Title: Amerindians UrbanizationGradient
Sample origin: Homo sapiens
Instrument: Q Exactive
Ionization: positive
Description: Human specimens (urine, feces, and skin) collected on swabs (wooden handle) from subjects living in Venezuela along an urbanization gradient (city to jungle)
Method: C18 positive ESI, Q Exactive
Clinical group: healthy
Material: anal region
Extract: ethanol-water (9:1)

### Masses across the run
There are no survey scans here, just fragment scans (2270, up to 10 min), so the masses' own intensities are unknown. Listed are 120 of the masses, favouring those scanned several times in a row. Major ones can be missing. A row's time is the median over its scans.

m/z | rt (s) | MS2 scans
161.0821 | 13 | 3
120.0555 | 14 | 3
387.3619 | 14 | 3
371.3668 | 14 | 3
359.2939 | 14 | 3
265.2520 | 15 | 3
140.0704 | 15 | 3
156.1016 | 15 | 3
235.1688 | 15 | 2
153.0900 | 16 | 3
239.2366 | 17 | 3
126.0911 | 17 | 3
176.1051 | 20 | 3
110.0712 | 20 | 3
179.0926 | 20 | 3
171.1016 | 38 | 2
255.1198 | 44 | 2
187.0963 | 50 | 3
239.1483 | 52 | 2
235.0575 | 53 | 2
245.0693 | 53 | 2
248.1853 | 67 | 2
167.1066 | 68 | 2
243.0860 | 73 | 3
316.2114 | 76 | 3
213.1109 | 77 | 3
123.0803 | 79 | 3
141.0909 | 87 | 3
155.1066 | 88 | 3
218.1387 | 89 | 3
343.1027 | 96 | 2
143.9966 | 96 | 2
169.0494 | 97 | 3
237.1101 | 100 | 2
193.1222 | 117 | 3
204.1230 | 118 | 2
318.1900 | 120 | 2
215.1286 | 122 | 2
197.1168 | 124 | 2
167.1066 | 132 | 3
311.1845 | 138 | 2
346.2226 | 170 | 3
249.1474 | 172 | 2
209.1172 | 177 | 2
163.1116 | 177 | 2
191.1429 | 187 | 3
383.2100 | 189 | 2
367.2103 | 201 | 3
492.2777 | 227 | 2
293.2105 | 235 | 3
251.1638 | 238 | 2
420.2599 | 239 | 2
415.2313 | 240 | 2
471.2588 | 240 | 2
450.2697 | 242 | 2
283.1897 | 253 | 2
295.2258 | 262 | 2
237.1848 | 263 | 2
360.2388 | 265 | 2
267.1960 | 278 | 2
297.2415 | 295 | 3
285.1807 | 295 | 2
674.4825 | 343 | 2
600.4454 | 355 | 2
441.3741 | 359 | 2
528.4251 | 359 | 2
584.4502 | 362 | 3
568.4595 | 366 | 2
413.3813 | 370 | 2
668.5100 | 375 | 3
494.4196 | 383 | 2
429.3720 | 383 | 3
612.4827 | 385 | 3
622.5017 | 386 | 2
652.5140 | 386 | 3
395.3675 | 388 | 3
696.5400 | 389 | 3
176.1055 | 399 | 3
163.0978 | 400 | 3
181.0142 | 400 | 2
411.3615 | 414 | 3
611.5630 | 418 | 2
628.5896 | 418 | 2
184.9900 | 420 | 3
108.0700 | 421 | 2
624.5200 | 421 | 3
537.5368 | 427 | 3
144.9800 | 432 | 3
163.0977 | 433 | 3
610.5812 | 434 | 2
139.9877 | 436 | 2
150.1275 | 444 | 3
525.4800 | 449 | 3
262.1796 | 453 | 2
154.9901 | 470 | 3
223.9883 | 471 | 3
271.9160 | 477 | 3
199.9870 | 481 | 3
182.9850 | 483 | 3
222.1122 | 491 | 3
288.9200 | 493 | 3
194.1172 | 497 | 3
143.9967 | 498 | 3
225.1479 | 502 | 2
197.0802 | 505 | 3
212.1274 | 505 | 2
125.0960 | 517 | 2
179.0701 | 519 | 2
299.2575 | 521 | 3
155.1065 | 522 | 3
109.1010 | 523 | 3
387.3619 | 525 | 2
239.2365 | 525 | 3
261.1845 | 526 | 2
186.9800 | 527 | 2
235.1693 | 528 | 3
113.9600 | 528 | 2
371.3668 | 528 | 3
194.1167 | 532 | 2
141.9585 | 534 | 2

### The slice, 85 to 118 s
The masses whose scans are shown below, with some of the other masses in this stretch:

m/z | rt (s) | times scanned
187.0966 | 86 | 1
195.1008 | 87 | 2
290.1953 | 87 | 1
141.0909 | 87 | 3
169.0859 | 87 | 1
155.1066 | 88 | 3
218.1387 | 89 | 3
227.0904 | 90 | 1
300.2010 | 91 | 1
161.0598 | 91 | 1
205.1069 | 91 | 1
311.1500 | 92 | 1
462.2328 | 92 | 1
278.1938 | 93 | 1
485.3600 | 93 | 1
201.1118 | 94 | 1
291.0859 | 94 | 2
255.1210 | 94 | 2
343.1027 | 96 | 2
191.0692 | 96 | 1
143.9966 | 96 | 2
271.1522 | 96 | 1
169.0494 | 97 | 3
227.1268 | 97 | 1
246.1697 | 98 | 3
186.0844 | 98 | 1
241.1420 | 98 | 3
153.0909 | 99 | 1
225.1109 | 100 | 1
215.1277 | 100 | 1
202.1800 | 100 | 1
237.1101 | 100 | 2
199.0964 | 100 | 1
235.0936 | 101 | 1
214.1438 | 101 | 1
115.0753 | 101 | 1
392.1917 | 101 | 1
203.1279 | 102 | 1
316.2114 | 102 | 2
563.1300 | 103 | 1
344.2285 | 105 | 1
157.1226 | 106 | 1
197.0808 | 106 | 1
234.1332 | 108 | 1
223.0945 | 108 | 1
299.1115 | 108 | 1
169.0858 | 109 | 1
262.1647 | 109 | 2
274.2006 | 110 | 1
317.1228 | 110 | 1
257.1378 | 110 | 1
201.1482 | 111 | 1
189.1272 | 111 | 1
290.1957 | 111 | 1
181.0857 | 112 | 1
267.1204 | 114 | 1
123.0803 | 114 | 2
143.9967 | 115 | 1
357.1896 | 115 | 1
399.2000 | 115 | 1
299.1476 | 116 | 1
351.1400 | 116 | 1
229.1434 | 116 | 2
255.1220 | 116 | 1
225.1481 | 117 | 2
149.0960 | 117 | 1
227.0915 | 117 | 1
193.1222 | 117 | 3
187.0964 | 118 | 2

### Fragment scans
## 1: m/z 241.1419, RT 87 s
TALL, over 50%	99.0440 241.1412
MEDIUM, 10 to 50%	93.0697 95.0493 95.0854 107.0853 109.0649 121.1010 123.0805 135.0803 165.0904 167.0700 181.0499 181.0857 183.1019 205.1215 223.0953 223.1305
Losses from the precursor: H2O to 223.1305, 2 H2O to 205.1215, C6H10O4 to 95.0854. Small ions: 109.0649 C7H9O+, 107.0853 C8H11+, 95.0854 C7H11+, 95.0493 C6H7O+, 93.0697 C7H9+. No confident formula. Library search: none.

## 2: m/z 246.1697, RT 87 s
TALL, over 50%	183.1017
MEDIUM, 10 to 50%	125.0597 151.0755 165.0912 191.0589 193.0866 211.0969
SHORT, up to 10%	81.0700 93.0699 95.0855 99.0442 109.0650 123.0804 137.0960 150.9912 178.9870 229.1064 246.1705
Ion formula probably C12H24NO4+. Confidence 0.88.
Peaks:
81.0700: C6H9+
93.0699: C7H9+
95.0855: C7H11+
99.0442: C5H7O2+
109.0650: C7H9O+
125.0597: C7H9O2+
137.0960: C9H13O+
151.0755: C9H11O2+
165.0912: C10H13O2+
183.1017: C10H15O3+
246.1705: C12H24NO4+ precursor

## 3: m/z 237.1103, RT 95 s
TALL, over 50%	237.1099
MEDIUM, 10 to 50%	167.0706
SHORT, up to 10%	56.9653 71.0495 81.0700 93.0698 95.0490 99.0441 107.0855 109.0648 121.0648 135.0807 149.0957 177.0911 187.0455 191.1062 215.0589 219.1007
Losses from the precursor: H2O to 219.1007, CH2O2 to 191.1062. Small ions: 121.0648 C8H9O+, 109.0648 C7H9O+, 107.0855 C8H11+, 93.0698 C7H9+, 81.0700 C6H9+, 71.0495 C4H7O+. No confident formula. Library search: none.

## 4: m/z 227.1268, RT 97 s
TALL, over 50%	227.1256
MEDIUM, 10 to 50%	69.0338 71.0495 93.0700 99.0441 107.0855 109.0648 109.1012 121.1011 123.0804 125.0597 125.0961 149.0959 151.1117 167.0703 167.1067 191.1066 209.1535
Losses from the precursor: 2 H2O to 191.1066, C2H4O2 to 167.1067. Formula candidates: C12H19O4+ 0.90. Assuming C12H19O4+: fragments: 191.1066 C12H15O2+, 167.1067 C10H15O2+, 167.0703 C9H11O3+, 151.1117 C10H15O+, 149.0959 C10H13O+, 125.0597 C7H9O2+, 109.1012 C8H13+, 109.0648 C7H9O+, 107.0855 C8H11+, 99.0441 C5H7O2+, 93.0700 C7H9+, 71.0495 C4H7O+, 69.0338 C4H5O+. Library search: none.

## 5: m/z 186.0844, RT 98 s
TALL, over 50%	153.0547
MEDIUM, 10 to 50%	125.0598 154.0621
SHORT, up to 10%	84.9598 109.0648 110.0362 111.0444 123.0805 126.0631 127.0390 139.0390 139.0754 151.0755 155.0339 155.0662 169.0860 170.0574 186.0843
C9H13O4+; most likely C9H12O4 as [M+H]+. No structure assigned. The selected precursor is its M+1 isotope peak. Confidence 0.93.

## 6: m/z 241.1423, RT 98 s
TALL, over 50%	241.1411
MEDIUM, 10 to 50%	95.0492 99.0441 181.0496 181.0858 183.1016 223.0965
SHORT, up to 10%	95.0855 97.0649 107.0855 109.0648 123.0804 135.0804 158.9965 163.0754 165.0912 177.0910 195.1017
Losses from the precursor: C2H6O to 195.1017, C6H10O4 to 95.0855. Small ions: 107.0855 C8H11+, 99.0441 C5H7O2+, 97.0649 C6H9O+, 95.0855 C7H11+. No confident formula. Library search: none.

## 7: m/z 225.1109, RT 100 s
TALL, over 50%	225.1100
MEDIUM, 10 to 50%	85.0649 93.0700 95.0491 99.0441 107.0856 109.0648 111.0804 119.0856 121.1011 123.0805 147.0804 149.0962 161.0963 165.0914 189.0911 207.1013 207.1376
Losses from the precursor: H2O to 207.1013, 2 H2O to 189.0911, CH2O2 + H2O to 161.0963, C5H8O4 to 93.0700. Small ions: 149.0962 C10H13O+, 119.0856 C9H11+, 107.0856 C8H11+, 99.0441 C5H7O2+, 93.0700 C7H9+, 85.0649 C5H9O+. No confident formula. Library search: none.

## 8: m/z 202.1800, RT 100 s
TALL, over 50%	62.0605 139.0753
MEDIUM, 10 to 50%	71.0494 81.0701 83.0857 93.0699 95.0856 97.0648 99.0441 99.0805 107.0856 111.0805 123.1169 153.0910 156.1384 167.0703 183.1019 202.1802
Ion formula probably C11H24NO2+. Confidence 0.81.
Peaks:
71.0494: C4H7O+
81.0701: C6H9+
83.0857: C6H11+
93.0699: C7H9+
95.0856: C7H11+
97.0648: C6H9O+
99.0441: C5H7O2+
99.0805: C6H11O+
107.0856: C8H11+
111.0805: C7H11O+
123.1169: C9H15+
156.1384: C9H18NO+ (C2H6O lost)
202.1802: C11H24NO2+ precursor

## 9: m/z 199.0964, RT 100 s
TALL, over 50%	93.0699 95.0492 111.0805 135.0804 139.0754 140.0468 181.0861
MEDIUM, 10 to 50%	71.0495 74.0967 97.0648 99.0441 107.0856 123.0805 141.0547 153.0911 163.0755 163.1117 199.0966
Losses from the precursor: H2O to 181.0861, 2 H2O to 163.0755, CH2O2 to 153.0911, C2H4O2 to 139.0754. Small ions: 141.0547 C7H9O3+, 107.0856 C8H11+, 99.0441 C5H7O2+, 97.0648 C6H9O+, 95.0492 C6H7O+, 93.0699 C7H9+, 71.0495 C4H7O+. No confident formula. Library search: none.

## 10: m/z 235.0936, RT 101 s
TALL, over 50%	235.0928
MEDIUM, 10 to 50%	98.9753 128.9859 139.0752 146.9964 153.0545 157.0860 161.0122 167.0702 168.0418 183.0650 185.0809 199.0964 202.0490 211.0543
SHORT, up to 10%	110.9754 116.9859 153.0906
Small ions: 157.0860 C8H13O3+. No confident formula. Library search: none.

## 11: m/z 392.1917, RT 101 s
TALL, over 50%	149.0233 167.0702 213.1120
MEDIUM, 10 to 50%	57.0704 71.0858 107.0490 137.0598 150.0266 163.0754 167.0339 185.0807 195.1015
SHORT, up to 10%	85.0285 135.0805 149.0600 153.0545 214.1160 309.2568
[M+NH4]+ of C17H26O9; a weak lead is Dihydrosyringin, COc1cc(CCCO)cc(OC)c1OC1OC(CO)C(O)C(O)C1O or something close to it. Confidence 0.61. Class: Organooxygen compounds.
Peaks:
57.0704: C4H9+
71.0858: C5H11+
85.0285: C4H5O2+
107.0490: C7H7O+
137.0598: C8H9O2+
149.0233: C8H5O3+
149.0600: C9H9O2+
163.0754: C10H11O2+
167.0339: C8H7O4+
167.0702: C9H11O3+
185.0807: C9H13O4+
195.1015: C11H15O3+
213.1120: C11H17O4+

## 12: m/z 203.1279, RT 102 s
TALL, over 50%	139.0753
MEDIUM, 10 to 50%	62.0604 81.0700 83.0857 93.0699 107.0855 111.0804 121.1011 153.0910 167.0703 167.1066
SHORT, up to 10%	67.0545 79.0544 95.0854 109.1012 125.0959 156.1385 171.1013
[M+H]+ of C10H18O4; a weak lead is Sebacic acid, O=C(O)CCCCCCCCC(=O)O or something close to it. Confidence 0.50.
Peaks:
67.0545: C5H7+
79.0544: C6H7+
81.0700: C6H9+
83.0857: C6H11+
93.0699: C7H9+
95.0854: C7H11+
107.0855: C8H11+
109.1012: C8H13+ (C2H6O4 lost)
111.0804: C7H11O+ (C3H8O3 lost)
139.0753: C8H11O2+
153.0910: C9H13O2+
167.1066: C10H15O2+ (2 H2O lost)
171.1013: C9H15O3+ (CH4O lost)
Candidates for C10H18O4 [M+H]+, with the chance of each:
0.42 Sebacic acid, O=C(O)CCCCCCCCC(=O)O
0.58 not listed

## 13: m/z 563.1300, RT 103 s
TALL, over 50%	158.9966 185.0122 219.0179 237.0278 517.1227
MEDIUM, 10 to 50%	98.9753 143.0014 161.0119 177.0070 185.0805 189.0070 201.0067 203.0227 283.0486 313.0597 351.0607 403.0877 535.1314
Formula candidates: C19H33O15P2+ 0.13. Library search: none.

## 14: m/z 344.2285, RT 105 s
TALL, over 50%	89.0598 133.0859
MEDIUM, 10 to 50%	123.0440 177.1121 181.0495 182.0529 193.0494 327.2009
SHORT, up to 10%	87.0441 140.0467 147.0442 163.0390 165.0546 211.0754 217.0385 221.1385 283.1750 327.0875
[M+NH4]+ of C14H30O8, probably heptaethylene glycol, OCCOCCOCCOCCOCCOCCOCCO. Confidence 0.79.
Peaks:
89.0598: C4H9O2+ (*CCOCCO)
123.0440: C7H7O2+
147.0442: C9H7O2+
165.0546: C9H9O3+
177.1121: C8H17O4+ (*CCOCCOCCOCCO)
327.2009: C14H31O8+ (NH3 lost)
Candidates for C14H30O8 [M+NH4]+, with the chance of each:
0.79 heptaethylene glycol, OCCOCCOCCOCCOCCOCCOCCO
0.21 not listed

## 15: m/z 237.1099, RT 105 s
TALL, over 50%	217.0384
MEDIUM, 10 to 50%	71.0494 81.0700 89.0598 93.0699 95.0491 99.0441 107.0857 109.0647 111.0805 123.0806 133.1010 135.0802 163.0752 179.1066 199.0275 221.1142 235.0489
C11H18NaO4+; most likely C11H18O4 as [M+Na]+. No structure assigned. This ion alone may not settle the call. Confidence 0.74.
Peaks:
71.0494: C4H7O+
81.0700: C6H9+
89.0598: C4H9O2+
93.0699: C7H9+
95.0491: C6H7O+
99.0441: C5H7O2+
107.0857: C8H11+
109.0647: C7H9O+
111.0805: C7H11O+
163.0752: C10H11O2+
179.1066: C11H15O2+

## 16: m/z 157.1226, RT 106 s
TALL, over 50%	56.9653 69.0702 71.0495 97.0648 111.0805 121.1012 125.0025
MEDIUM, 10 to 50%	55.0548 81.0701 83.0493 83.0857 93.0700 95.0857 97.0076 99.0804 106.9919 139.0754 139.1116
C9H17O2+; most likely C9H16O2 as [M+H]+. No structure assigned. Confidence 0.94.
Peaks:
55.0548: C4H7+
69.0702: C5H9+ (C4H8O2 lost)
71.0495: C4H7O+ (C5H10O lost)
81.0701: C6H9+ (C3H8O2 lost)
83.0493: C5H7O+ (C4H10O lost)
83.0857: C6H11+ (C3H6O2 lost)
93.0700: C7H9+
95.0857: C7H11+ (C2H6O2 lost)
97.0648: C6H9O+ (C3H8O lost)
99.0804: C6H11O+ (C3H6O lost)
111.0805: C7H11O+ (C2H6O lost)
139.1116: C9H15O+ (H2O lost)

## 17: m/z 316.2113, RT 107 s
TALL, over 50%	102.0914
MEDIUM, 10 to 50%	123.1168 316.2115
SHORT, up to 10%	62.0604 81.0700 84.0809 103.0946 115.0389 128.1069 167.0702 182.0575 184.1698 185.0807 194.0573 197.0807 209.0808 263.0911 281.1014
C16H30NO5+; most likely C16H29NO5 as [M+H]+. No structure assigned. Confidence 0.89.
Peaks:
62.0604: C2H8NO+
81.0700: C6H9+
102.0914: C5H12NO+
115.0389: C5H7O3+
123.1168: C9H15+
316.2115: C16H30NO5+ precursor
Candidates for C16H29NO5 [M+H]+, with the chance of each:
0.11 COC(=O)CCC(=O)OCCN1C(C)(C)CC(O)CC1(C)C
0.03 CC1(C)CC(OC(=O)CCCC(=O)O)CC(C)(C)N1CCO (in silico)
0.03 COC(=O)CCC(=O)OC1CC(C)(C)N(CCO)C(C)(C)C1 (in silico)
0.83 not listed

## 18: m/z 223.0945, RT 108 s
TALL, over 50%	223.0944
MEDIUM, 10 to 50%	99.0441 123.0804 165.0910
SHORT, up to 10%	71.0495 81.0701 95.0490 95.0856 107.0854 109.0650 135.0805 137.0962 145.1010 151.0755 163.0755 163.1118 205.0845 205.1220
C10H16NaO4+; most likely C10H16O4 as [M+Na]+. No structure assigned. Confidence 0.80.
Peaks:
71.0495: C4H7O+
81.0701: C6H9+
95.0490: C6H7O+
95.0856: C7H11+
99.0441: C5H7O2+
107.0854: C8H11+
109.0650: C7H9O+
137.0962: C9H13O+ (CH3NaO3 lost)
151.0755: C9H11O2+
163.0755: C10H11O2+
165.0910: C10H13O2+
205.0845: C10H14NaO3+ (H2O lost)
223.0944: C10H16NaO4+ precursor

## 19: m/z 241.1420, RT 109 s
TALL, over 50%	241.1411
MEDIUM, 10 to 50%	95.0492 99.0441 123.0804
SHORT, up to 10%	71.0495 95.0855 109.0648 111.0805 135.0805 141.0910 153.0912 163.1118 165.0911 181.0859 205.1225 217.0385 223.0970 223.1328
Losses from the precursor: H2O to 223.1328, C6H10O4 to 95.0855. Formula candidates: C13H21O4+ 0.77. Assuming C13H21O4+: peaks explained: 223.1328 C13H19O3+, 205.1225 C13H17O2+, 181.0859 C10H13O3+, 165.0911 C10H13O2+, 163.1118 C11H15O+, 153.0912 C9H13O2+, 141.0910 C8H13O2+, 111.0805 C7H11O+, 109.0648 C7H9O+, 99.0441 C5H7O2+, 95.0855 C7H11+, 95.0492 C6H7O+, 71.0495 C4H7O+. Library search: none.

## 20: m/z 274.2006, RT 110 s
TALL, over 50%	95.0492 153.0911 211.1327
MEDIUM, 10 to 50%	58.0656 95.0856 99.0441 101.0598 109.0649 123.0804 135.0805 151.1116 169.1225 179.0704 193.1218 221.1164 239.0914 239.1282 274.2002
The ion is C14H28NO4+. A better scan would help confirm this. Confidence 0.95.
Peaks:
95.0492: C6H7O+
95.0856: C7H11+
99.0441: C5H7O2+
101.0598: C5H9O2+
109.0649: C7H9O+
169.1225: C10H17O2+
193.1218: C12H17O2+
211.1327: C12H19O3+
274.2002: C14H28NO4+ precursor

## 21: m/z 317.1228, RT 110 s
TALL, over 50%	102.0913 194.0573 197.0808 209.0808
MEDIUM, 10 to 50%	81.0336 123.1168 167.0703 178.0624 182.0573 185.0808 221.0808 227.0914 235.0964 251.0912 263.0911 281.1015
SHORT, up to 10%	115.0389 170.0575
C14H21O8+; most likely C14H20O8 as [M+H]+. No structure assigned. Confidence 0.95.
Peaks:
81.0336: C5H5O+
115.0389: C5H7O3+
123.1168: C9H15+
167.0703: C9H11O3+
178.0624: C10H10O3+•
182.0573: C9H10O4+•
185.0808: C9H13O4+
194.0573: C10H10O4+•
197.0808: C10H13O4+
209.0808: C11H13O4+
221.0808: C12H13O4+
227.0914: C11H15O5+ (C3H6O3 lost)
235.0964: C13H15O4+
251.0912: C13H15O5+
263.0911: C14H15O5+ (3 H2O lost)
281.1015: C14H17O6+ (2 H2O lost)

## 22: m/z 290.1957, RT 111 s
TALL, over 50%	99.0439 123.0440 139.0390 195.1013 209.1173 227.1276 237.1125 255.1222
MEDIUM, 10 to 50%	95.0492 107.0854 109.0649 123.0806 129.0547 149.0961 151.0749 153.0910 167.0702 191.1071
Ion formula probably C14H28NO5+. A better scan would help confirm this. Confidence 0.79.
Peaks:
95.0492: C6H7O+
99.0439: C5H7O2+
107.0854: C8H11+
109.0649: C7H9O+
123.0440: C7H7O2+
129.0547: C6H9O3+
139.0390: C7H7O3+
149.0961: C10H13O+
151.0749: C9H11O2+
153.0910: C9H13O2+
191.1071: C12H15O2+
195.1013: C11H15O3+
209.1173: C12H17O3+
227.1276: C12H19O4+

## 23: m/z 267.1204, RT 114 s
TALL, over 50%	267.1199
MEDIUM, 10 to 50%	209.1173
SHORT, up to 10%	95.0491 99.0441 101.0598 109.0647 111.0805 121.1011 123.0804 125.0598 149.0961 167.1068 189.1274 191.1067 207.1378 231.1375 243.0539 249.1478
C12H20NaO5+; most likely C12H20O5 as [M+Na]+. No structure assigned. Confidence 0.86.
Peaks:
95.0491: C6H7O+
99.0441: C5H7O2+
101.0598: C5H9O2+
109.0647: C7H9O+
111.0805: C7H11O+
125.0598: C7H9O2+
149.0961: C10H13O+
167.1068: C10H15O2+
191.1067: C12H15O2+
209.1173: C12H17O3+
267.1199: C12H20NaO5+ precursor

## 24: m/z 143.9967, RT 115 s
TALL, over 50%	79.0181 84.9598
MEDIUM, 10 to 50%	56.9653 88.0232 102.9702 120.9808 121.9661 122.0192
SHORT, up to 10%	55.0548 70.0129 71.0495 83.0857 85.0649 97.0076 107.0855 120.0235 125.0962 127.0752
Likely inorganic or metal-containing ion. A better scan would help confirm this. Confidence 0.78.

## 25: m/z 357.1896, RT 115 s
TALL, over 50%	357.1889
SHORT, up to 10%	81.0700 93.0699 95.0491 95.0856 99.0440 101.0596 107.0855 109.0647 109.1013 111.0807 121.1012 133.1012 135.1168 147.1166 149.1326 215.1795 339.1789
Precursor ion composition C18H29O7+; no structure assigned.
Peaks:
81.0700: C6H9+
93.0699: C7H9+
95.0491: C6H7O+
95.0856: C7H11+
99.0440: C5H7O2+
101.0596: C5H9O2+
107.0855: C8H11+
109.0647: C7H9O+
109.1013: C8H13+
111.0807: C7H11O+
135.1168: C10H15+
147.1166: C11H15+
149.1326: C11H17+
215.1795: C16H23+
339.1789: C18H27O6+ (H2O lost)
357.1889: C18H29O7+ precursor

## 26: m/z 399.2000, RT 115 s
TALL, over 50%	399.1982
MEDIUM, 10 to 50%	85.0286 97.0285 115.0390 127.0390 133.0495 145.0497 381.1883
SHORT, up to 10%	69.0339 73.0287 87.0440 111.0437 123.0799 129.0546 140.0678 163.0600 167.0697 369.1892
Losses from the precursor: CH2O to 369.1892. Formula candidates: C20H31O8+ 0.86; C18H32NaO8+ 0.08. The first would be C20H30O8 as [M+H]+. Assuming C20H31O8+: fragment formulas: 369.1892 C19H29O7+, 167.0697 C9H11O3+, 163.0600 C6H11O5+, 145.0497 C6H9O4+, 133.0495 C5H9O4+, 129.0546 C6H9O3+, 127.0390 C6H7O3+, 115.0390 C5H7O3+, 111.0437 C6H7O2+, 97.0285 C5H5O2+, 87.0440 C4H7O2+, 85.0286 C4H5O2+, 73.0287 C3H5O2+, 69.0339 C4H5O+. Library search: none.

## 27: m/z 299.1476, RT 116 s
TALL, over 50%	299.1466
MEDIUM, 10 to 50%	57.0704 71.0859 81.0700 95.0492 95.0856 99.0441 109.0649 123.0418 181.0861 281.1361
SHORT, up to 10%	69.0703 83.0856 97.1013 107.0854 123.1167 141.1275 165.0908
C13H24NaO6+; most likely C13H24O6 as [M+Na]+. No structure assigned. A better scan would help confirm this. Confidence 0.81.
Peaks:
57.0704: C4H9+
69.0703: C5H9+
71.0859: C5H11+
81.0700: C6H9+
83.0856: C6H11+
95.0492: C6H7O+
95.0856: C7H11+
97.1013: C7H13+
99.0441: C5H7O2+
107.0854: C8H11+
109.0649: C7H9O+
123.0418: C5H8NaO2+
123.1167: C9H15+
141.1275: C9H17O+
165.0908: C10H13O2+
181.0861: C10H13O3+
281.1361: C13H22NaO5+ (H2O lost)
299.1466: C13H24NaO6+ precursor

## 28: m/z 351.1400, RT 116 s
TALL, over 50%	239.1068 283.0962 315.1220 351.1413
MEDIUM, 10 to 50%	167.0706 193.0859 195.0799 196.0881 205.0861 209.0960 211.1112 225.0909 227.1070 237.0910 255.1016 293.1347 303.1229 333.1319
No confident formula. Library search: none.

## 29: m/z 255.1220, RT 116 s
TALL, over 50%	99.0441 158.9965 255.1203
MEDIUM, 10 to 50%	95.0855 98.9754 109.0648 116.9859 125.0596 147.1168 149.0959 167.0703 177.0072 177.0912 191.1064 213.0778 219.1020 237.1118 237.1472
Losses from the precursor: H2O to 237.1118, 2 H2O to 219.1020, CH2O2 + H2O to 191.1064, C6H10O4 to 109.0648. Small ions: 147.1168 C11H15+, 109.0648 C7H9O+, 99.0441 C5H7O2+, 95.0855 C7H11+. No confident formula. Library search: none.

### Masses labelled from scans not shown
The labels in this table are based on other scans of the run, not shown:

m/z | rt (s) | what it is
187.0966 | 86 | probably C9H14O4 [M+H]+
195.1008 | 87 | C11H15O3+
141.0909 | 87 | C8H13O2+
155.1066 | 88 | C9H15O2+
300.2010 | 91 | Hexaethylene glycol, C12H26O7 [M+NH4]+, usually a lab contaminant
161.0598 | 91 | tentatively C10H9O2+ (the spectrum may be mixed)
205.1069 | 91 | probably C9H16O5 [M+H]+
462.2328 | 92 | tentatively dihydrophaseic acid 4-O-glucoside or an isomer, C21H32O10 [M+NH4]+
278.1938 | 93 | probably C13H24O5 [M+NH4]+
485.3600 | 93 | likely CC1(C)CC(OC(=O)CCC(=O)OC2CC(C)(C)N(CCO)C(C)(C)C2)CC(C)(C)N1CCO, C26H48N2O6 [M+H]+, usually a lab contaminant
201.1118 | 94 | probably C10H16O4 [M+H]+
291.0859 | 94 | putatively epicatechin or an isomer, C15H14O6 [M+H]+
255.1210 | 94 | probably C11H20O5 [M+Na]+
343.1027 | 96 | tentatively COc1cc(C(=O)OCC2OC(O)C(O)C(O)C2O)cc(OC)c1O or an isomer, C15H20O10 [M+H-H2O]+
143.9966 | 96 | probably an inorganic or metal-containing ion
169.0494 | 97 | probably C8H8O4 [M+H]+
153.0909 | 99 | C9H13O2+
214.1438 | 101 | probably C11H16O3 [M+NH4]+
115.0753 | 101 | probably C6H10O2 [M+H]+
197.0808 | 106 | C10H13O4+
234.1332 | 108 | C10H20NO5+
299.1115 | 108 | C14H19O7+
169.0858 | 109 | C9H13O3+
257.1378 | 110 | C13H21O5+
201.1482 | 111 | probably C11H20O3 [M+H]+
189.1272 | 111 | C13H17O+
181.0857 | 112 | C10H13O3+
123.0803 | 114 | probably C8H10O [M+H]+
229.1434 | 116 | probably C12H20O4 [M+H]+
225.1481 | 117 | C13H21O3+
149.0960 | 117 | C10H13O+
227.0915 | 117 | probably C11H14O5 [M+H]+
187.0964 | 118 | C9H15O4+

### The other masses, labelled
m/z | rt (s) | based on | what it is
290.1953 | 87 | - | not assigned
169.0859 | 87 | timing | probably [M+H-H2O]+ of the molecule that gives 187.0966 (C9H14O4)
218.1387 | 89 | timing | probably [M+NH4]+ of the molecule that gives 201.1118 (C10H16O4)
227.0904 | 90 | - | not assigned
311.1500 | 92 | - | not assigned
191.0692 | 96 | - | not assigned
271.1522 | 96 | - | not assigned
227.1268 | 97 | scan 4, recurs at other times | not assigned (perhaps background, or a peak's tail)
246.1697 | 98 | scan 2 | tentatively C12H24NO4+
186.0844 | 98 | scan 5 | perhaps an isotope peak of C9H13O4+
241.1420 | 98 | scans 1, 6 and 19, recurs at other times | not assigned (perhaps background, or a peak's tail)
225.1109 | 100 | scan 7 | not assigned
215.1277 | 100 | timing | probably [M+H]+ of the molecule that gives 237.1101 (C11H18O4)
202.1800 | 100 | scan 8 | tentatively C11H24NO2+
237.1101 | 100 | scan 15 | probably C11H18O4 [M+Na]+
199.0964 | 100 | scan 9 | not assigned
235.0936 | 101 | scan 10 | not assigned
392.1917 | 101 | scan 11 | tentatively Dihydrosyringin or an isomer, C17H26O9 [M+NH4]+
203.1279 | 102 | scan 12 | tentatively Sebacic acid or an isomer, C10H18O4 [M+H]+
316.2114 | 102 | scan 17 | probably C16H29NO5 [M+H]+
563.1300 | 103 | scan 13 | not assigned
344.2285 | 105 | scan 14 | likely heptaethylene glycol, C14H30O8 [M+NH4]+, usually a lab contaminant
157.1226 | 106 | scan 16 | probably C9H16O2 [M+H]+
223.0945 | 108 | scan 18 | probably C10H16O4 [M+Na]+
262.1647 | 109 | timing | probably [M+NH4]+ of the molecule that gives 267.1204 (C12H20O5)
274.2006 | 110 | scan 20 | probably C14H28NO4+
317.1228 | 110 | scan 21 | probably C14H20O8 [M+H]+
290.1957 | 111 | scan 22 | tentatively C14H28NO5+
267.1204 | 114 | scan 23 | probably C12H20O5 [M+Na]+
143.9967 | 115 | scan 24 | probably an inorganic or metal-containing ion
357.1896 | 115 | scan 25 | C18H29O7+
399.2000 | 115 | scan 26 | not assigned
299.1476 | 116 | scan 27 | probably C13H24O6 [M+Na]+
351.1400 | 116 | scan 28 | not assigned
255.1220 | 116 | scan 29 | not assigned
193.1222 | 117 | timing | probably [M+H-2H2O]+ of the molecule that gives 229.1434 (C12H20O4)

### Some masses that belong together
- At 86 s, 2 masses probably come from one molecule, C9H14O4: 187.0966 [M+H]+ and 169.0859 [M+H-H2O]+.
- At 94 s, 2 masses probably come from one molecule, C10H16O4: 201.1118 [M+H]+ and 218.1387 [M+NH4]+.
- At 100 s, 2 masses probably come from one molecule, C11H18O4: 237.1101 [M+Na]+ and 215.1277 [M+H]+.
- At 114 s, 2 masses probably come from one molecule, C12H20O5: 267.1204 [M+Na]+ and 262.1647 [M+NH4]+.
- At 116 s, 2 masses probably come from one molecule, C12H20O4: 229.1434 [M+H]+ and 193.1222 [M+H-2H2O]+.